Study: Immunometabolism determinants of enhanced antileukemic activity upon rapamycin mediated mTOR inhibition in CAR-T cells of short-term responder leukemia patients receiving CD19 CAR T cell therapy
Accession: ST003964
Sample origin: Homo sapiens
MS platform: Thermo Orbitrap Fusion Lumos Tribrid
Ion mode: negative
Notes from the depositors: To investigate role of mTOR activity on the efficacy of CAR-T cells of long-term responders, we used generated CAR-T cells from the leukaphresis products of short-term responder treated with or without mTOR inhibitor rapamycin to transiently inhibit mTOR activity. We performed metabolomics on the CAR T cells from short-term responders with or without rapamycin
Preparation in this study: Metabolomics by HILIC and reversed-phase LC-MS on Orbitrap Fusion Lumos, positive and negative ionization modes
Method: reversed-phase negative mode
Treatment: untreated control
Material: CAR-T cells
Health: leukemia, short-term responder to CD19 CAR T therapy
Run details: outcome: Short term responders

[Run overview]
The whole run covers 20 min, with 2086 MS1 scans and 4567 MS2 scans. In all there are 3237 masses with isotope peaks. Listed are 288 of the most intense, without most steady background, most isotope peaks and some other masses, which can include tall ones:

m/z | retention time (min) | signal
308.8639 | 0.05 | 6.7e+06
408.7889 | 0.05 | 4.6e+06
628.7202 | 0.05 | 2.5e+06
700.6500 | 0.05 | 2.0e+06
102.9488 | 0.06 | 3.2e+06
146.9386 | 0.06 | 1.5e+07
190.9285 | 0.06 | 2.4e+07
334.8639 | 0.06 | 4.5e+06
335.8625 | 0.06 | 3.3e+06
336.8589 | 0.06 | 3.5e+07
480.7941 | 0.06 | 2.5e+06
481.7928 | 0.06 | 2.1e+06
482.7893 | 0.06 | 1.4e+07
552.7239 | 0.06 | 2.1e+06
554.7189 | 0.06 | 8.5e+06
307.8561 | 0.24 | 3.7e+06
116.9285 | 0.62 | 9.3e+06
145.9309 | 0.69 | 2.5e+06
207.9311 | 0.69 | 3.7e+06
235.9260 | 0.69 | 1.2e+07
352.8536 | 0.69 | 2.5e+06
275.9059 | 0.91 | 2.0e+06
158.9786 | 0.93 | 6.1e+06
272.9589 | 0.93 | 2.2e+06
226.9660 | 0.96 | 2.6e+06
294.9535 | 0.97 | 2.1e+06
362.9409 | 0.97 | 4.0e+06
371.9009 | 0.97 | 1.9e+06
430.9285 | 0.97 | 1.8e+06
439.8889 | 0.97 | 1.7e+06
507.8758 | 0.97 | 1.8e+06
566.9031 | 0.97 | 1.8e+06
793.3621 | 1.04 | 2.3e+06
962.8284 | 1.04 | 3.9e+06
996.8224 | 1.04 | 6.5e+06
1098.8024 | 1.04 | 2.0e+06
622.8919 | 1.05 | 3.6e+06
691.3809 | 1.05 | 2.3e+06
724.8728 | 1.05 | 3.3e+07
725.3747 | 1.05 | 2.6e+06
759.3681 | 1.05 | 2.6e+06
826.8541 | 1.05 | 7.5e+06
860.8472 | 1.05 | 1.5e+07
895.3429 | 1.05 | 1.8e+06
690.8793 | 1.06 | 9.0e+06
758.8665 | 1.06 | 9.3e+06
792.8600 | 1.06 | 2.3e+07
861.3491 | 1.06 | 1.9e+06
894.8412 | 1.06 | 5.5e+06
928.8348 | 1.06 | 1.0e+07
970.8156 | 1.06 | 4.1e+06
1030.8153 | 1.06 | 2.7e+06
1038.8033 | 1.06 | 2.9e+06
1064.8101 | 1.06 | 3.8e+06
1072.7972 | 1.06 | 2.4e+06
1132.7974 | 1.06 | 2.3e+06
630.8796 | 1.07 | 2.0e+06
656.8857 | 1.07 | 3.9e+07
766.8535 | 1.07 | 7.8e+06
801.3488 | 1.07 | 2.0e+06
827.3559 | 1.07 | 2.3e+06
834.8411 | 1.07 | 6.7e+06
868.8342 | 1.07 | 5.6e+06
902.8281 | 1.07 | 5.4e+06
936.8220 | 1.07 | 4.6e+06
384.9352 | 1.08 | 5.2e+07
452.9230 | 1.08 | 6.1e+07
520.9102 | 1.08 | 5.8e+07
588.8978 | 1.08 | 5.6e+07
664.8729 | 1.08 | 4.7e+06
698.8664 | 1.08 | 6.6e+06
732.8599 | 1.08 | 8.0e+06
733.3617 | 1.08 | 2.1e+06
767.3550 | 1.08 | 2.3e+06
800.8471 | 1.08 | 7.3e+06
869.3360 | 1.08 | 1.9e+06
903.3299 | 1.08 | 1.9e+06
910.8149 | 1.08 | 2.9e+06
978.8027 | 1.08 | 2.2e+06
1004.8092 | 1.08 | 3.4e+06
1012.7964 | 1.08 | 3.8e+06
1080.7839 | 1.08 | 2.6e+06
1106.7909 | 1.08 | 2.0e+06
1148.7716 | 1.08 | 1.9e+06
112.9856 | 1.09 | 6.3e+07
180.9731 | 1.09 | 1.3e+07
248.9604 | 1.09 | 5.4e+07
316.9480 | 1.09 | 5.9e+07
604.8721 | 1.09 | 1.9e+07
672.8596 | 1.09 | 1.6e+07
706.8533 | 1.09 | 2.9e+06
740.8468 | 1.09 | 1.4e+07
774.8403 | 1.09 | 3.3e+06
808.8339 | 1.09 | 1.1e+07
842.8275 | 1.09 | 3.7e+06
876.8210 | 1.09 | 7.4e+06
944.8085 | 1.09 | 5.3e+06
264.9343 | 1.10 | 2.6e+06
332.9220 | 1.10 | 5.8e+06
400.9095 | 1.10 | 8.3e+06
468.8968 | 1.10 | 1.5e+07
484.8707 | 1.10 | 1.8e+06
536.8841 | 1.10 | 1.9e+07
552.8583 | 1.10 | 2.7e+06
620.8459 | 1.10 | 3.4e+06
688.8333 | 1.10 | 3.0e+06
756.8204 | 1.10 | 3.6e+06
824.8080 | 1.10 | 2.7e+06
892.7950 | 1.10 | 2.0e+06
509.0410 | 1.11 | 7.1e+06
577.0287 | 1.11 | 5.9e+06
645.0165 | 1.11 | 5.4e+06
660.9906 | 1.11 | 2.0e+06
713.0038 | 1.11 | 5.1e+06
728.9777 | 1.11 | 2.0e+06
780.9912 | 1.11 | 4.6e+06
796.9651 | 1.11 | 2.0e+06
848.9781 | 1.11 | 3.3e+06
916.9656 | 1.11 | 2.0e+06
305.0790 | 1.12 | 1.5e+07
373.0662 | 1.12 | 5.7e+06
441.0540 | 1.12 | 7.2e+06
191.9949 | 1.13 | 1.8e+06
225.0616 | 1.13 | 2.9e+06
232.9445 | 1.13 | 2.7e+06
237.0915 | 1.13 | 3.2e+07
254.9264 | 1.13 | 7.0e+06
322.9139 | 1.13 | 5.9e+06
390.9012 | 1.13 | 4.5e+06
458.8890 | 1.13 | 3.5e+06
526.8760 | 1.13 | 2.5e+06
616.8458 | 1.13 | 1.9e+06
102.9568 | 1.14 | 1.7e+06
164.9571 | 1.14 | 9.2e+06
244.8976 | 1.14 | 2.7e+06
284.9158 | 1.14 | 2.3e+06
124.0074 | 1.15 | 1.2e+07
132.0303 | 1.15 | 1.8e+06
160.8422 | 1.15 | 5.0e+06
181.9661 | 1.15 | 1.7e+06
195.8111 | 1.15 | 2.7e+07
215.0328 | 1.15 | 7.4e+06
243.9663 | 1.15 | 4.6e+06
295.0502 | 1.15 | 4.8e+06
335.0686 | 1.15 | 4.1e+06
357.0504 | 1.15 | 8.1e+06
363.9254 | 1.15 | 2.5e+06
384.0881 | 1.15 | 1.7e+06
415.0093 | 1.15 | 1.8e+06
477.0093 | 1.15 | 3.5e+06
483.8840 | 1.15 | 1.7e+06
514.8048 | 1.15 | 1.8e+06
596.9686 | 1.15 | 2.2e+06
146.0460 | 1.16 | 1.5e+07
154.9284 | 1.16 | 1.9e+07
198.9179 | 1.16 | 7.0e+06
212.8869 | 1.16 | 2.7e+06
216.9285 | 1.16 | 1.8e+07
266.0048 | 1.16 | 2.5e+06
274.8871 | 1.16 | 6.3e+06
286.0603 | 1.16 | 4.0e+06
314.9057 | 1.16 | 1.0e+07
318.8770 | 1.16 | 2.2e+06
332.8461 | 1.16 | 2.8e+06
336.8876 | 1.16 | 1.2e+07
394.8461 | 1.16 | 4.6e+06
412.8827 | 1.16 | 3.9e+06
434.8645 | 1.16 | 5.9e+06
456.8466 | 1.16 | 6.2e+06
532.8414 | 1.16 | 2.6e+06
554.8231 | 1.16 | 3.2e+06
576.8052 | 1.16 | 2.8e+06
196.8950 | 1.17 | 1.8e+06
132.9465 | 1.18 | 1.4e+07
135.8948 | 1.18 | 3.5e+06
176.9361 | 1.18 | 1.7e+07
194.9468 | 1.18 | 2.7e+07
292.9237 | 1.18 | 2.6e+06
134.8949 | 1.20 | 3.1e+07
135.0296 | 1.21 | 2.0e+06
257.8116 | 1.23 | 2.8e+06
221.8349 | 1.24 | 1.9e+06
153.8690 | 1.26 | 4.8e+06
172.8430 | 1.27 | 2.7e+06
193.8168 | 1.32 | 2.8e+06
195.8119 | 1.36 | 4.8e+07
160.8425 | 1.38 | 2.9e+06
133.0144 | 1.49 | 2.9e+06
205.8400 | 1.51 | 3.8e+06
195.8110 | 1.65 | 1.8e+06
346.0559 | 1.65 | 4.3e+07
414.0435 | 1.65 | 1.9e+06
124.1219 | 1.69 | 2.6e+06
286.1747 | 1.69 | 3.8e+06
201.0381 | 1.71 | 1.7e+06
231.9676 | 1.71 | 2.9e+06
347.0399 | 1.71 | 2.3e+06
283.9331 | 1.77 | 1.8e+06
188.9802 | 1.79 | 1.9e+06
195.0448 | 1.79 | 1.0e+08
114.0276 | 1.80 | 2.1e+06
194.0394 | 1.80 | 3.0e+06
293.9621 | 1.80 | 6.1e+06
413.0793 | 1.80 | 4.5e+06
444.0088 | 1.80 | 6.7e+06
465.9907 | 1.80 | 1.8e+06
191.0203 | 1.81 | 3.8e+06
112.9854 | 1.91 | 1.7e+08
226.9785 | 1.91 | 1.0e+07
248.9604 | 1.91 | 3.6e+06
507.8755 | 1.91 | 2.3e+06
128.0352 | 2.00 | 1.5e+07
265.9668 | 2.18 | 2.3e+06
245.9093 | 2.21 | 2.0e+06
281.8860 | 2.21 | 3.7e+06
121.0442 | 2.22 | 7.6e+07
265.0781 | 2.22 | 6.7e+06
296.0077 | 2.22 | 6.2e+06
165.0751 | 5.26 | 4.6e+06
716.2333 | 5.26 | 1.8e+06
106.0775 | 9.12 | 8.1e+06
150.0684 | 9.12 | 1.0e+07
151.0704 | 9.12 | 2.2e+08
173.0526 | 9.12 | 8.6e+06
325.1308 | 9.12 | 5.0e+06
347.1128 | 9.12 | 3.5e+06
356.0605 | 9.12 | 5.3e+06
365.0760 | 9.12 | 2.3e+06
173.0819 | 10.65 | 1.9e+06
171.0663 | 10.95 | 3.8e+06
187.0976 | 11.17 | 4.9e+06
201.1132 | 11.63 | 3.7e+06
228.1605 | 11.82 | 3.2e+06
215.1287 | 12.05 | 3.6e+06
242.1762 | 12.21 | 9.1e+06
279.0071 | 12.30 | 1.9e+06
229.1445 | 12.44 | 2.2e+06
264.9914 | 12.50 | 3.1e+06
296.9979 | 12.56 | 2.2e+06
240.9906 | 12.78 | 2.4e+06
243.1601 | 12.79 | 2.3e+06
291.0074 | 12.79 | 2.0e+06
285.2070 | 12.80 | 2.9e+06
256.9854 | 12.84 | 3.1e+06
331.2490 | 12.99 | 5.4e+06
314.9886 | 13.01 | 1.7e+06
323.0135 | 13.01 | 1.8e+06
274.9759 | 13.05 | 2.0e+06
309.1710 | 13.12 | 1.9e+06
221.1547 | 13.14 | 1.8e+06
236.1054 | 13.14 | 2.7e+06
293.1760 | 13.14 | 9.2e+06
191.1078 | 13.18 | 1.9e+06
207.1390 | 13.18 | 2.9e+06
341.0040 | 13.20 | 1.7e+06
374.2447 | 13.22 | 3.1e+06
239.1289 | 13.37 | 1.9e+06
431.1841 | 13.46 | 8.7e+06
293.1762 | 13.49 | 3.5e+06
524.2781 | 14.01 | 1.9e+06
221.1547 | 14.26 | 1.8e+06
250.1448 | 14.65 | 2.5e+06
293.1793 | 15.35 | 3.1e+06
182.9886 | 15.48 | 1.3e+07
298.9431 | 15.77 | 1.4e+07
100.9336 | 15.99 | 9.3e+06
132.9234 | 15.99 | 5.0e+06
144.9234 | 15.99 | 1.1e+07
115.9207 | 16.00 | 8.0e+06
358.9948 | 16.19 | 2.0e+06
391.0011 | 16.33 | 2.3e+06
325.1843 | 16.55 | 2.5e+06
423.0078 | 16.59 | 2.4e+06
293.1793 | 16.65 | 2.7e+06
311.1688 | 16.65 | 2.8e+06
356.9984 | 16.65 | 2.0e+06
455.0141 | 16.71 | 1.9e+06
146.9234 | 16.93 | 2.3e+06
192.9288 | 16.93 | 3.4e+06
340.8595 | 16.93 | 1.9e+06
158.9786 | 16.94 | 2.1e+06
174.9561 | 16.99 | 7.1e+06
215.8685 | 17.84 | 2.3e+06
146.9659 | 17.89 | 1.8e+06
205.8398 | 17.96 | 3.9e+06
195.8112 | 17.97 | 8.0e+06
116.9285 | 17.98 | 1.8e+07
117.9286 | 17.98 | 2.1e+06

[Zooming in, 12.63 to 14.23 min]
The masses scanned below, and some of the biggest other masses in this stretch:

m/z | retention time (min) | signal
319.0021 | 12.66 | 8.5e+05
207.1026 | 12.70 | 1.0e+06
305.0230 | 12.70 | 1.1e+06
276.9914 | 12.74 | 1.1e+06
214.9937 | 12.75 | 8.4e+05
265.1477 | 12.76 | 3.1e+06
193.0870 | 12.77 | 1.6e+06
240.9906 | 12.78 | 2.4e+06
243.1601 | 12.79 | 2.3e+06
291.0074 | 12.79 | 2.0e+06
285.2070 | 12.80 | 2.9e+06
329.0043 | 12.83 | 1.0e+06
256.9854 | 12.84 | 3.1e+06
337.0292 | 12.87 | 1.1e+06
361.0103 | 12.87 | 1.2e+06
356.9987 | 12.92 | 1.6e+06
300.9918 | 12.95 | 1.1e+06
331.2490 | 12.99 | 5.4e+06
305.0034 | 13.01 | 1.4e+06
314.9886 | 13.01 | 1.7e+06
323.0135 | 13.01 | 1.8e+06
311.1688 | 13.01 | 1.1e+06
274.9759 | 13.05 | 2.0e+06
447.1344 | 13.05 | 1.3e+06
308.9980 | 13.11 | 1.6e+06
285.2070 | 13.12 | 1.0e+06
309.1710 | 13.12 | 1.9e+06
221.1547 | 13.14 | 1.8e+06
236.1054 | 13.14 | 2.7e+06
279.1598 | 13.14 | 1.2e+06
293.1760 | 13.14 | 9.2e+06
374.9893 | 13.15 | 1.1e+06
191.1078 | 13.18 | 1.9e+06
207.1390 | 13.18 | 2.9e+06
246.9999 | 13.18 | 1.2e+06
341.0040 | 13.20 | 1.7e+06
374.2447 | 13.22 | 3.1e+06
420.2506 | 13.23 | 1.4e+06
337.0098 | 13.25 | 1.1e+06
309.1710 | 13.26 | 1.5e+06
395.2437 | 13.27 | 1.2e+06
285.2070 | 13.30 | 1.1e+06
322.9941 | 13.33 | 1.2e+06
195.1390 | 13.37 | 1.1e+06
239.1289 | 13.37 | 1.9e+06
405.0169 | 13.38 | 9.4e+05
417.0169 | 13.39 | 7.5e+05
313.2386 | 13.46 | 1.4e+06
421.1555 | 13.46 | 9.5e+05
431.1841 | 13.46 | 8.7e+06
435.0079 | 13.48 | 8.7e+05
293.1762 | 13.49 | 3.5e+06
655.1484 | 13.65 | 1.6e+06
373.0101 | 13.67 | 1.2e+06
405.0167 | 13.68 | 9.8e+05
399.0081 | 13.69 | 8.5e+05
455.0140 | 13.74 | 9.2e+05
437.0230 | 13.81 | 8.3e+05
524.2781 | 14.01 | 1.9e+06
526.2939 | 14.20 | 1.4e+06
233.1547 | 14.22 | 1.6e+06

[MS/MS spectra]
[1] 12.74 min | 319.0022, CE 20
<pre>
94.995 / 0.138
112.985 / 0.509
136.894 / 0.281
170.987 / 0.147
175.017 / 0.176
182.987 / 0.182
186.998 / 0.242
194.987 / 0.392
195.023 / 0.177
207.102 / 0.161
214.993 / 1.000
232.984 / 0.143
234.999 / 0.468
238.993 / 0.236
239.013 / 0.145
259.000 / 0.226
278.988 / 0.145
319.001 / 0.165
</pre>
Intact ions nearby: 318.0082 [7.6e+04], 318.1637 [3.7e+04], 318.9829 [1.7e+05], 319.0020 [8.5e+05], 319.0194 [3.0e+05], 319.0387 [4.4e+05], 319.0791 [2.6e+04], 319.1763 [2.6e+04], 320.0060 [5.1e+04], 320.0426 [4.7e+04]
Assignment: Likely metal adduct ion. The spectrum may be mixed.

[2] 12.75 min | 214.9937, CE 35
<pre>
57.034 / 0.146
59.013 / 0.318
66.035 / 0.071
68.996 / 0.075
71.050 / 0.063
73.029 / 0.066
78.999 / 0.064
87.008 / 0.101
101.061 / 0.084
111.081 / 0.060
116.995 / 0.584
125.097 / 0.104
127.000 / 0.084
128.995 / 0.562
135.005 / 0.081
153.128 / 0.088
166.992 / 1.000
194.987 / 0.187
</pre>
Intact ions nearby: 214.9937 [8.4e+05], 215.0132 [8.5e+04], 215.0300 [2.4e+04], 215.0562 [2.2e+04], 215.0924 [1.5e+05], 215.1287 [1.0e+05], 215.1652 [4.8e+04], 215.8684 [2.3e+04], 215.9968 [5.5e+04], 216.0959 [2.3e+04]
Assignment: Best ion formula, uncertain: C7HF6O-.
Peak formulas, by exact mass:
  m/z 68.996 CF3- loss of C6HF3O
  m/z 116.995 C5F3- loss of C2HF3O
  m/z 166.992 C6F5- loss of CHFO
  m/z 194.987 C7F5O- loss of HF

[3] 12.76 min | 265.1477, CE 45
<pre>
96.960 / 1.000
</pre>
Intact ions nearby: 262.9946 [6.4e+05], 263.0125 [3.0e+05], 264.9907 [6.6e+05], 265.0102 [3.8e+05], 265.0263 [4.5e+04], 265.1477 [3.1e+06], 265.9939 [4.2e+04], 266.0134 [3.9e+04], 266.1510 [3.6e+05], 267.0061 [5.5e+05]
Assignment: Dodecyl sulfate, CCCCCCCCCCCCOS(=O)(=O)O or a close isomer (C12H26O4S, [M-H]-). Likely class: Organic sulfuric acids and derivatives.
Peak formulas, by exact mass:
  m/z 96.960 HO4S- loss of C12H24

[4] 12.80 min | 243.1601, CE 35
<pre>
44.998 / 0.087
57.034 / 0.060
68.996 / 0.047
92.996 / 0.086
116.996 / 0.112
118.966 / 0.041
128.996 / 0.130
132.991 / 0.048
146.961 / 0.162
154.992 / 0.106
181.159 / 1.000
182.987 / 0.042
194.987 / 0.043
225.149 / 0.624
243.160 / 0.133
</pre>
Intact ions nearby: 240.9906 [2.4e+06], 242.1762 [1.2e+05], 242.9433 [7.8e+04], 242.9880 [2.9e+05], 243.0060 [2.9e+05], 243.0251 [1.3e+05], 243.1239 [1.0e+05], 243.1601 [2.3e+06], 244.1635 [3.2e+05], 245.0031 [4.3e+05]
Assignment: Ion C13H23O4-, likely [M-H]- of C13H24O4; structure open. Likely class: Fatty Acyls.
Peak formulas, by exact mass:
  m/z 44.998 CHO2- loss of C12H22O2
  m/z 57.034 C3H5O- loss of C10H18O3
  m/z 181.159 C12H21O- loss of CH2O3
  m/z 225.149 C13H21O3- loss of H2O
  m/z 243.160 C13H23O4- (precursor)
Chance of each structure for C13H24O4 [M-H]-:
  Brassylic acid, O=C(O)CCCCCCCCCCCC(=O)O, p=0.22
  2-propan-2-yldecanedioic acid, CC(C)C(CCCCCCCC(=O)O)C(=O)O, p=0.06
  other, p=0.72

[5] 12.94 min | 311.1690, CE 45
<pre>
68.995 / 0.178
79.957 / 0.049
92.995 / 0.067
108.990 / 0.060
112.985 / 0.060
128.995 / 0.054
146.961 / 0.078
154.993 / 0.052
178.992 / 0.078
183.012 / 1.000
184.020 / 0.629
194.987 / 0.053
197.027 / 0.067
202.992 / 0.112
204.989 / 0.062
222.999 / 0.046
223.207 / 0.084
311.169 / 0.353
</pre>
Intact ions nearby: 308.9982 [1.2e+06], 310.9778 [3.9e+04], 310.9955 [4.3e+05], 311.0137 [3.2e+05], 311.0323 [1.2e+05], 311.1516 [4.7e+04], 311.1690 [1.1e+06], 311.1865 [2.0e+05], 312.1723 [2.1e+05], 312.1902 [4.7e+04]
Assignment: Ion C17H27O3S-, likely [M-H]- of C17H28O3S; structure open. Likely class: Benzene and substituted derivatives. The spectrum may be mixed.
Peak formulas, by exact mass:
  m/z 183.012 C8H7O3S- loss of C9H20
  m/z 184.020 C8H8O3S-•
  m/z 197.027 C9H9O3S- loss of C8H18
  m/z 223.207 C15H27O- loss of C2O2S
  m/z 311.169 C17H27O3S- (precursor)
Chance of each structure for C17H28O3S [M-H]-:
  4-undecylbenzenesulfonic acid, CCCCCCCCCCCc1ccc(S(=O)(=O)O)cc1, p=0.37
  other, p=0.63

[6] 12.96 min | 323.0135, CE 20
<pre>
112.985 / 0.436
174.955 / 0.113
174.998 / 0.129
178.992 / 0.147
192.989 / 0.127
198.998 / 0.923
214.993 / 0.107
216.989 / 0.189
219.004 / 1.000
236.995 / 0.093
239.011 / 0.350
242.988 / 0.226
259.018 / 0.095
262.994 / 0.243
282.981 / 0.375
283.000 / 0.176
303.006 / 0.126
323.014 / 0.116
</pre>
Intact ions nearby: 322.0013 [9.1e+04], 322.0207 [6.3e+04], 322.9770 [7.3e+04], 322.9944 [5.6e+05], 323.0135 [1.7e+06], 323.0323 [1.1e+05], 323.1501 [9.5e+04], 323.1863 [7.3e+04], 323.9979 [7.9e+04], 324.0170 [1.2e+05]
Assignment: Neutral losses: HF to 303.006.

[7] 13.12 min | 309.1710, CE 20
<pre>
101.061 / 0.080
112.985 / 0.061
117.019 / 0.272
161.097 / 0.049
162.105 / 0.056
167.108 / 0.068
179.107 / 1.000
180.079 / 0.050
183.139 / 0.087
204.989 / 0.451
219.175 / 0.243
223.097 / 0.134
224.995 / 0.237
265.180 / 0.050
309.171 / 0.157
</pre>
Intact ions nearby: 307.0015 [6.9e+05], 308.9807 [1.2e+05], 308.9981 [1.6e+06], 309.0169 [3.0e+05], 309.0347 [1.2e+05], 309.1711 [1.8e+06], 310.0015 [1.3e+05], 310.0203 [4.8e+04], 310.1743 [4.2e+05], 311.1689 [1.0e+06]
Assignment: Ion C17H25O5-, likely [M-H]- of C17H26O5; structure open.
Peak formulas, by exact mass:
  m/z 101.061 C5H9O2-
  m/z 117.019 C4H5O4- loss of C13H20O
  m/z 161.097 C11H13O- loss of C6H12O4
  m/z 167.108 C10H15O2- loss of C7H10O3
  m/z 179.107 C11H15O2- loss of C6H10O3
  m/z 183.139 C11H19O2- loss of C6H6O3
  m/z 219.175 C15H23O- loss of C2H2O4
  m/z 223.097 C12H15O4- loss of C5H10O
  m/z 265.180 C16H25O3- loss of CO2
  m/z 309.171 C17H25O5- (precursor)

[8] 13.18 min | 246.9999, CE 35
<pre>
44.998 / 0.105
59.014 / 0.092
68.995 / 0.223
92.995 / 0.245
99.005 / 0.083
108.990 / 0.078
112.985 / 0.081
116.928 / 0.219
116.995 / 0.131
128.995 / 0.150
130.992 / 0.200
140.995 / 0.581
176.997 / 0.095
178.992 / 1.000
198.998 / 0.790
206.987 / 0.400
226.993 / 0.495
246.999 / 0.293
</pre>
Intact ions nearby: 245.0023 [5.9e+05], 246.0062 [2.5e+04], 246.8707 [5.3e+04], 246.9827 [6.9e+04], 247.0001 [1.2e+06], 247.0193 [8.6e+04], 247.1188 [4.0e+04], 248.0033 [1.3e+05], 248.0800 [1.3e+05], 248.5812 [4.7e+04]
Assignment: Ion C8H2F7O-, likely [M-H]- of C8H3F7O; structure open.
Peak formulas, by exact mass:
  m/z 68.995 CF3- loss of C7H2F4O
  m/z 92.995 C3F3- loss of C5H2F4O
  m/z 108.990 C3F3O- loss of C5H2F4
  m/z 116.995 C5F3- loss of C3H2F4O
  m/z 176.997 C7HF4O- loss of CHF3
  m/z 178.992 C7F5- loss of CH2F2O
  m/z 198.998 C7HF6- loss of CHFO
  m/z 226.993 C8HF6O- loss of HF
  m/z 246.999 C8H2F7O- (precursor)
Chance of each structure for C8H3F7O [M-H]-:
  4-fluoro-3,5-bis(trifluoromethyl)phenol, Oc1cc(C(F)(F)F)c(F)c(C(F)(F)F)c1, p=0.10
  2-fluoro-3,5-bis(trifluoromethyl)phenol, Oc1cc(C(F)(F)F)cc(C(F)(F)F)c1F, p=0.08
  3-fluoro-4,5-bis(trifluoromethyl)phenol, Oc1cc(F)c(C(F)(F)F)c(C(F)(F)F)c1, p=0.07
  2-fluoro-3,4-bis(trifluoromethyl)phenol, Oc1ccc(C(F)(F)F)c(C(F)(F)F)c1F, p=0.04
  3-fluoro-2,5-bis(trifluoromethyl)phenol, Oc1cc(C(F)(F)F)cc(F)c1C(F)(F)F, p=0.04
  other, p=0.67

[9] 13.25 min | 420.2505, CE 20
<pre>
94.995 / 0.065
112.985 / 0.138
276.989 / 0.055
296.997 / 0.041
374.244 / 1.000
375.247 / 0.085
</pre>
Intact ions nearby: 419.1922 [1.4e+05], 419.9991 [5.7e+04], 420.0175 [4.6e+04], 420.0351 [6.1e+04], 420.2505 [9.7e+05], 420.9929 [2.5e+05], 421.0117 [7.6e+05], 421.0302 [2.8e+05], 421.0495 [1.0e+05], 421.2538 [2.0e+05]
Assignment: Neutral losses: CH2O2 to 374.244. Candidate ion formulas, none certain: C22H34N3O5- 0.47.

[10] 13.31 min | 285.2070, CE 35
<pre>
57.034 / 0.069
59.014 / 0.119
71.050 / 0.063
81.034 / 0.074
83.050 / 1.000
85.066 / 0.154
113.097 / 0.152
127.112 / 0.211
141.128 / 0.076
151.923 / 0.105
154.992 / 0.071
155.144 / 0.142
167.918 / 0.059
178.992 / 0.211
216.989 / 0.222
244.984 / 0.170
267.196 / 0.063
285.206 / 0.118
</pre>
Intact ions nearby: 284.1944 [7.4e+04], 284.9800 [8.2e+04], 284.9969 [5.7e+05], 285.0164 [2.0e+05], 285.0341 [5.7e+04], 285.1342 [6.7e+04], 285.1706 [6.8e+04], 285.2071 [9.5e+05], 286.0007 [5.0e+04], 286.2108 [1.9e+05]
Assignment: Composition C16H29O4-; not identified further.
Peak formulas, by exact mass:
  m/z 57.034 C3H5O-
  m/z 59.014 C2H3O2-
  m/z 71.050 C4H7O-
  m/z 81.034 C5H5O-
  m/z 83.050 C5H7O-
  m/z 85.066 C5H9O-
  m/z 113.097 C7H13O- loss of C9H16O3
  m/z 127.112 C8H15O- loss of C8H14O3
  m/z 141.128 C9H17O- loss of C7H12O3
  m/z 155.144 C10H19O- loss of C6H10O3
  m/z 267.196 C16H27O3- loss of H2O
  m/z 285.206 C16H29O4- (precursor)

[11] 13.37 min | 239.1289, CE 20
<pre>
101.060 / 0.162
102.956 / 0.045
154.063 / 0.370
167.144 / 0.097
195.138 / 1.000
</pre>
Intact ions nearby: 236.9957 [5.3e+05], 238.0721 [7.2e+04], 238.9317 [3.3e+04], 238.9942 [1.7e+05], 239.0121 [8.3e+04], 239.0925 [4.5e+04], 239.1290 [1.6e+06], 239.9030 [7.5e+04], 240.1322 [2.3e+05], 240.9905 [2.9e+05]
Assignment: Ion C13H19O4-, likely [M-H]- of C13H20O4; structure open.
Peak formulas, by exact mass:
  m/z 101.060 C5H9O2- loss of C8H10O2
  m/z 154.063 C8H10O3-•
  m/z 167.144 C11H19O- loss of C2O3
  m/z 195.138 C12H19O2- loss of CO2
Chance of each structure for C13H20O4 [M-H]-:
  CC(C)CC(=O)C1=C(O)C(CC(C)C)OC1=O, p=0.07
  CC(C)(C)C(=O)C1(O)OC(=O)C=C1C(C)(C)C (in silico), p=0.07
  other, p=0.86

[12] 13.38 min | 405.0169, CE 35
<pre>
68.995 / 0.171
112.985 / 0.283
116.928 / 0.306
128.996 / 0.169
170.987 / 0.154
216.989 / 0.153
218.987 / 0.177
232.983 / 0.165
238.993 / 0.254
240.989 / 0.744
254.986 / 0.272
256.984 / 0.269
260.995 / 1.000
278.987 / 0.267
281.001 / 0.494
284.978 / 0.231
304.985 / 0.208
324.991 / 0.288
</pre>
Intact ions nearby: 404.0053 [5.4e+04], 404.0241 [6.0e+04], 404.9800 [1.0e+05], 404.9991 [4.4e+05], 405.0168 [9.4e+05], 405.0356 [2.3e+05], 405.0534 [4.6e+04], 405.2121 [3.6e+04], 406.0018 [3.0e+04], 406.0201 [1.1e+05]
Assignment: Unassigned.

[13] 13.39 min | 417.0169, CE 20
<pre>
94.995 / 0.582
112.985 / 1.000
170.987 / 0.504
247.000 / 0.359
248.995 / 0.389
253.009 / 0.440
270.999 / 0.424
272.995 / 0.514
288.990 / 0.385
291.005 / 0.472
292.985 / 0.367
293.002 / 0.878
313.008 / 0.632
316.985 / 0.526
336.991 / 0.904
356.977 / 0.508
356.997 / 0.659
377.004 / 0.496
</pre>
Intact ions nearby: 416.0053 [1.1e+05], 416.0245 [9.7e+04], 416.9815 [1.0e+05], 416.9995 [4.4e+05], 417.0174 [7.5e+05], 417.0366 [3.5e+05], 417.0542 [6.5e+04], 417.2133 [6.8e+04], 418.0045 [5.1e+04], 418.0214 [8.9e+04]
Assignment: No confident match or formula. The spectrum may be mixed.

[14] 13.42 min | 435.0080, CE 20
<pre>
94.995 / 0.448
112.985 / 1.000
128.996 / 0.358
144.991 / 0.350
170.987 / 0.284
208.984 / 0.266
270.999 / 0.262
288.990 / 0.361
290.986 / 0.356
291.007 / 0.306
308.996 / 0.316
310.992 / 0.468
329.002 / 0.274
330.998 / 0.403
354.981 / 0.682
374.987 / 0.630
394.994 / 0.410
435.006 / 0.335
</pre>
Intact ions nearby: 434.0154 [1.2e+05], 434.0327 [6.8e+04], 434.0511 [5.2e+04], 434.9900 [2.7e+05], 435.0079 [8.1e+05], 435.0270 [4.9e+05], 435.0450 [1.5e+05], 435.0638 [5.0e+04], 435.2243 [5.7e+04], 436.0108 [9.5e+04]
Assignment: Not annotated. The spectrum may be mixed.

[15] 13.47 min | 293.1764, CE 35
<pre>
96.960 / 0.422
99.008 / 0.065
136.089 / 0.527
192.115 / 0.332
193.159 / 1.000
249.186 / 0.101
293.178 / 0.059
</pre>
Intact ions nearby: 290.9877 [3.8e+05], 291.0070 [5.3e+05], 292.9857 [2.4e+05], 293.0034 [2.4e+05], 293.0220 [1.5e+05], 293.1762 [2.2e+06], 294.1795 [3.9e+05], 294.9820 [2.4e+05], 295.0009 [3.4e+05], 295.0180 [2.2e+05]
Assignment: Ion C17H25O4-, likely [M-H]- of C17H26O4; structure open.
Peak formulas, by exact mass:
  m/z 99.008 C4H3O3- loss of C13H22O
  m/z 136.089 C9H12O-•
  m/z 192.115 C12H16O2-•
  m/z 193.159 C13H21O- loss of C4H4O3
  m/z 249.186 C16H25O2- loss of CO2

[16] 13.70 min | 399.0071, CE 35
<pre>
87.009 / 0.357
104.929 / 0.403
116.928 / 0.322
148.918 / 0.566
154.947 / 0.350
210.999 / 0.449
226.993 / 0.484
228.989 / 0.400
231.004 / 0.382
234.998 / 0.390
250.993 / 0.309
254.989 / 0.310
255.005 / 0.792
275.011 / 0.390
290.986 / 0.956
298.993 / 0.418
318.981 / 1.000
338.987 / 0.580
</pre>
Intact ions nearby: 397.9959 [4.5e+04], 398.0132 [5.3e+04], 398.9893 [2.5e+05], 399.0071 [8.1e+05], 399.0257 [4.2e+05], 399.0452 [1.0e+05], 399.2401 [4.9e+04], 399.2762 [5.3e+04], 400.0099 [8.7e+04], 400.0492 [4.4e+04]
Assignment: No confident match or formula. The spectrum may be mixed.

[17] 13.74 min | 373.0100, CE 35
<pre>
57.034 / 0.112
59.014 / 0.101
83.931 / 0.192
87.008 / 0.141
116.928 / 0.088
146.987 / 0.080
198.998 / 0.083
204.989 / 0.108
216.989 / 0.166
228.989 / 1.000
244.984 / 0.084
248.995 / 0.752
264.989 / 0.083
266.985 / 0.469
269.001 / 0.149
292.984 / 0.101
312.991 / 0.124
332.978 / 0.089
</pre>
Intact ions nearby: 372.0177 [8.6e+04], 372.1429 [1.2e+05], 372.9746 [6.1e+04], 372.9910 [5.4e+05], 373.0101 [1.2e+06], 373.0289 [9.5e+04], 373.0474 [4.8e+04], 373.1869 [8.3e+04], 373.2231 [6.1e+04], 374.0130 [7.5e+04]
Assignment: Unassigned.

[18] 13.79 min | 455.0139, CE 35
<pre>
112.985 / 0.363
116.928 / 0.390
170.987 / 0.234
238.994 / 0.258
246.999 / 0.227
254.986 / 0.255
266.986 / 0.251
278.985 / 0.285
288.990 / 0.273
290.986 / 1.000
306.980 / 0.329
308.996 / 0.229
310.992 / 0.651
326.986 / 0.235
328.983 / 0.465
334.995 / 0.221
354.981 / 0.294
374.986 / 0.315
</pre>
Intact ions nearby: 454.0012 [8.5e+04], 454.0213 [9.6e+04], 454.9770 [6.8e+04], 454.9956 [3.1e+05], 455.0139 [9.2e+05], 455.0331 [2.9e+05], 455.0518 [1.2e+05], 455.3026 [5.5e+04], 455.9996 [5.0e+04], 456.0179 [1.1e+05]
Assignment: Unassigned.

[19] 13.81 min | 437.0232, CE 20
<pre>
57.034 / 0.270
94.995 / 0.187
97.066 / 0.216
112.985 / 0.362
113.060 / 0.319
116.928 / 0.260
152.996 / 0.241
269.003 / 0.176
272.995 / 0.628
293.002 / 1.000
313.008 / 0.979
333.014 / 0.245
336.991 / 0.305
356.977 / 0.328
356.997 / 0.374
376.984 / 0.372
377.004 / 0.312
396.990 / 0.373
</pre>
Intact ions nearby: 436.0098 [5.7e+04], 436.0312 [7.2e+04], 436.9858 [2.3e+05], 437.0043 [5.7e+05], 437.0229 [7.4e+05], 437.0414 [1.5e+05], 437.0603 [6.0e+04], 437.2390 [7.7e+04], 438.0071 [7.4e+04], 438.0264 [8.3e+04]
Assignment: No confident match or formula. The spectrum may be mixed.

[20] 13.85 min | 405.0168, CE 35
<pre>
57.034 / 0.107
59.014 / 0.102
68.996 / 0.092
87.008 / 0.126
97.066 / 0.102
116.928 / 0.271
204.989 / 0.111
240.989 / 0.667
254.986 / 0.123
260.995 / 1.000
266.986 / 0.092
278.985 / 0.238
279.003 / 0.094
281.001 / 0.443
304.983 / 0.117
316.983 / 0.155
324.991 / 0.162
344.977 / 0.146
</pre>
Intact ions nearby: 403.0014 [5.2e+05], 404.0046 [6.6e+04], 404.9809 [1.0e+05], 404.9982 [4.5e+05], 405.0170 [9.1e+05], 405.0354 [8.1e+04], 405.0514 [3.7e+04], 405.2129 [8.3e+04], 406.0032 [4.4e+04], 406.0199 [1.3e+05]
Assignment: Not annotated.

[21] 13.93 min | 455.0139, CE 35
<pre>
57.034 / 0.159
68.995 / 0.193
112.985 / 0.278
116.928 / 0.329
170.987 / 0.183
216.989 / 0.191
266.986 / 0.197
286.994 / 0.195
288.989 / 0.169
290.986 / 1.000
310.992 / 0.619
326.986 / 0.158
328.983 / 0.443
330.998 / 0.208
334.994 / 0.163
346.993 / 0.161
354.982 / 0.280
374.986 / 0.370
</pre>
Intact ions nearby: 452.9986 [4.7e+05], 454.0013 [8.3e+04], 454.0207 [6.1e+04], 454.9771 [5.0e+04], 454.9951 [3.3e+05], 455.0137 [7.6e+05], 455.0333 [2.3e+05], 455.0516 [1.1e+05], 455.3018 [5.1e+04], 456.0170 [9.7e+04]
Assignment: Unknown. The spectrum may be mixed.

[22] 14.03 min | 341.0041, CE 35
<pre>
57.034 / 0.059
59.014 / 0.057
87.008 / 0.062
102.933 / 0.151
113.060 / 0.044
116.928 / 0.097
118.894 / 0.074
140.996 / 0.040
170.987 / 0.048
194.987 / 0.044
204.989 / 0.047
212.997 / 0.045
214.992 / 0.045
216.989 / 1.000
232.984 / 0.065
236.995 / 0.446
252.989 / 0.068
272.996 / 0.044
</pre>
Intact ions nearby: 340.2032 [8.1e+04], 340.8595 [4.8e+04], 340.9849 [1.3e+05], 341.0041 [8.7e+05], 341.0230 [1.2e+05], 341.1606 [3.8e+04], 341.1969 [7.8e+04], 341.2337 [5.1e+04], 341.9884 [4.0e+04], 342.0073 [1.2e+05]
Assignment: Unknown.

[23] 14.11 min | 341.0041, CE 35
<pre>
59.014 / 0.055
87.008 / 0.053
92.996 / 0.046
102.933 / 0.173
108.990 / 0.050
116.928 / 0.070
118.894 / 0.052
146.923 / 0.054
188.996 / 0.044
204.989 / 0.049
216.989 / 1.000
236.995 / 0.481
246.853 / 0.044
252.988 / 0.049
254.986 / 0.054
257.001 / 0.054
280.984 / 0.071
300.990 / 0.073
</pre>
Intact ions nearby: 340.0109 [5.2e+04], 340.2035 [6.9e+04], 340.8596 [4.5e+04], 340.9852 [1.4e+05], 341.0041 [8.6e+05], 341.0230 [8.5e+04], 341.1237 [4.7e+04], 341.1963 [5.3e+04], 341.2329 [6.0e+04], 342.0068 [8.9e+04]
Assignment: No annotation.

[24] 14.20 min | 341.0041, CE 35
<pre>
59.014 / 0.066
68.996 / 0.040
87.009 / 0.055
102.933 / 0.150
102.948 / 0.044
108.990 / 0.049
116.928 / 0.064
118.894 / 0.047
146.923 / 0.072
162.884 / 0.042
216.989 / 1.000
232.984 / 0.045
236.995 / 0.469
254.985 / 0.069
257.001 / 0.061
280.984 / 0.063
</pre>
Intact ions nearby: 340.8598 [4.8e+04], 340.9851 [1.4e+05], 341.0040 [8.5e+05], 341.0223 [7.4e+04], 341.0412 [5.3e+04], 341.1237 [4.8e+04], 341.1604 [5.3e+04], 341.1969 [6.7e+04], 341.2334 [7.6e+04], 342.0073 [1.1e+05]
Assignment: Not annotated.

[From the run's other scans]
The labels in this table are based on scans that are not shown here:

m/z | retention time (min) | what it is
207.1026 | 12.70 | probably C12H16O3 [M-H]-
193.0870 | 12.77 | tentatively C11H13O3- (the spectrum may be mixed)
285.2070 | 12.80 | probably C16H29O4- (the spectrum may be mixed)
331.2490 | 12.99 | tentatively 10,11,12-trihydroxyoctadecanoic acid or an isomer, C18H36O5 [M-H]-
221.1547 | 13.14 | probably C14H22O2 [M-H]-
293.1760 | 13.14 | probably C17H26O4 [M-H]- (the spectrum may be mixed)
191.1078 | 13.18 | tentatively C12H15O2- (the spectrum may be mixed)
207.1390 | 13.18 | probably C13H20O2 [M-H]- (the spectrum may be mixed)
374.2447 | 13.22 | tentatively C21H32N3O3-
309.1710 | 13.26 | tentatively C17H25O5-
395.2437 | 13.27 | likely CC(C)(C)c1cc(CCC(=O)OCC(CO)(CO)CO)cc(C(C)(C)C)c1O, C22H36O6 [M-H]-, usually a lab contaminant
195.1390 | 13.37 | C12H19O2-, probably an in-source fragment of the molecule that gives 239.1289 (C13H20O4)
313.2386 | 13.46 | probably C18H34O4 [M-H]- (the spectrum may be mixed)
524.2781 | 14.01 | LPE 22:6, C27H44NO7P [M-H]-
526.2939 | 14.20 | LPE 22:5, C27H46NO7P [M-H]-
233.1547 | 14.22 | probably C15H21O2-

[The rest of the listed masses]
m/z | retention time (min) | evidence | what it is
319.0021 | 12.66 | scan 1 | probably a metal adduct ion
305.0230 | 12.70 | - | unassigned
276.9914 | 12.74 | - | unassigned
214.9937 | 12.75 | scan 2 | tentatively C7HF6O-
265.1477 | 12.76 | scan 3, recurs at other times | Dodecyl sulfate or an isomer, C12H26O4S [M-H]-, usually a lab contaminant (perhaps background, or a peak's tail)
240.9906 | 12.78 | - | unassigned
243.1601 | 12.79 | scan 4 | probably C13H24O4 [M-H]-
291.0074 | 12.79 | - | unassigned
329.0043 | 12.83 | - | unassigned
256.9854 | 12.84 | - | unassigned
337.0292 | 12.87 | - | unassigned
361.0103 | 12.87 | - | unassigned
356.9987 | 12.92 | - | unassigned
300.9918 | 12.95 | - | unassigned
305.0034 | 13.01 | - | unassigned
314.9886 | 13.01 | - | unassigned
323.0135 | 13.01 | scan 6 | unassigned
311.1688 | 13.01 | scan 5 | probably C17H28O3S [M-H]- (the spectrum may be mixed)
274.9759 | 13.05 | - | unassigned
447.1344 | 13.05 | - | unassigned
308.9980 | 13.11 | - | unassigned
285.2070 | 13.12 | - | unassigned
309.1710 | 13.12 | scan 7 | probably C17H26O5 [M-H]-
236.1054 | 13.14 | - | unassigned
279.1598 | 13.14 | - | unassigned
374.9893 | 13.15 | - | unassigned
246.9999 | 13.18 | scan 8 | probably C8H3F7O [M-H]-
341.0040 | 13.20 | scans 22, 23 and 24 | unassigned
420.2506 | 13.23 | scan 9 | unassigned
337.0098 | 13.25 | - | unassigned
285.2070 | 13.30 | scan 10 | C16H29O4-
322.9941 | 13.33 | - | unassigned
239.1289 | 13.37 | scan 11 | probably C13H20O4 [M-H]-
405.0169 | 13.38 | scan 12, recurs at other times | unassigned (perhaps background, or a peak's tail)
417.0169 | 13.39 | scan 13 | unassigned
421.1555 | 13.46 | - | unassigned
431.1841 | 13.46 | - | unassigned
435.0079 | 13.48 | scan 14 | unassigned
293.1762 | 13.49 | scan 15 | probably C17H26O4 [M-H]-
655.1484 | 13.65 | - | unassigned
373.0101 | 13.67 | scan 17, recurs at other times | unassigned (perhaps background, or a peak's tail)
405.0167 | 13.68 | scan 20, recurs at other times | unassigned (perhaps background, or a peak's tail)
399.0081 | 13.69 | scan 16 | unassigned
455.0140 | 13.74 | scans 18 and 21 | unassigned
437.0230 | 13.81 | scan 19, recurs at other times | unassigned (perhaps background, or a peak's tail)

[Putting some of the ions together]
- At 13.37 min, 2 masses probably come from one molecule, C13H20O4: 239.1289 [M-H]- and 195.1390 fragment.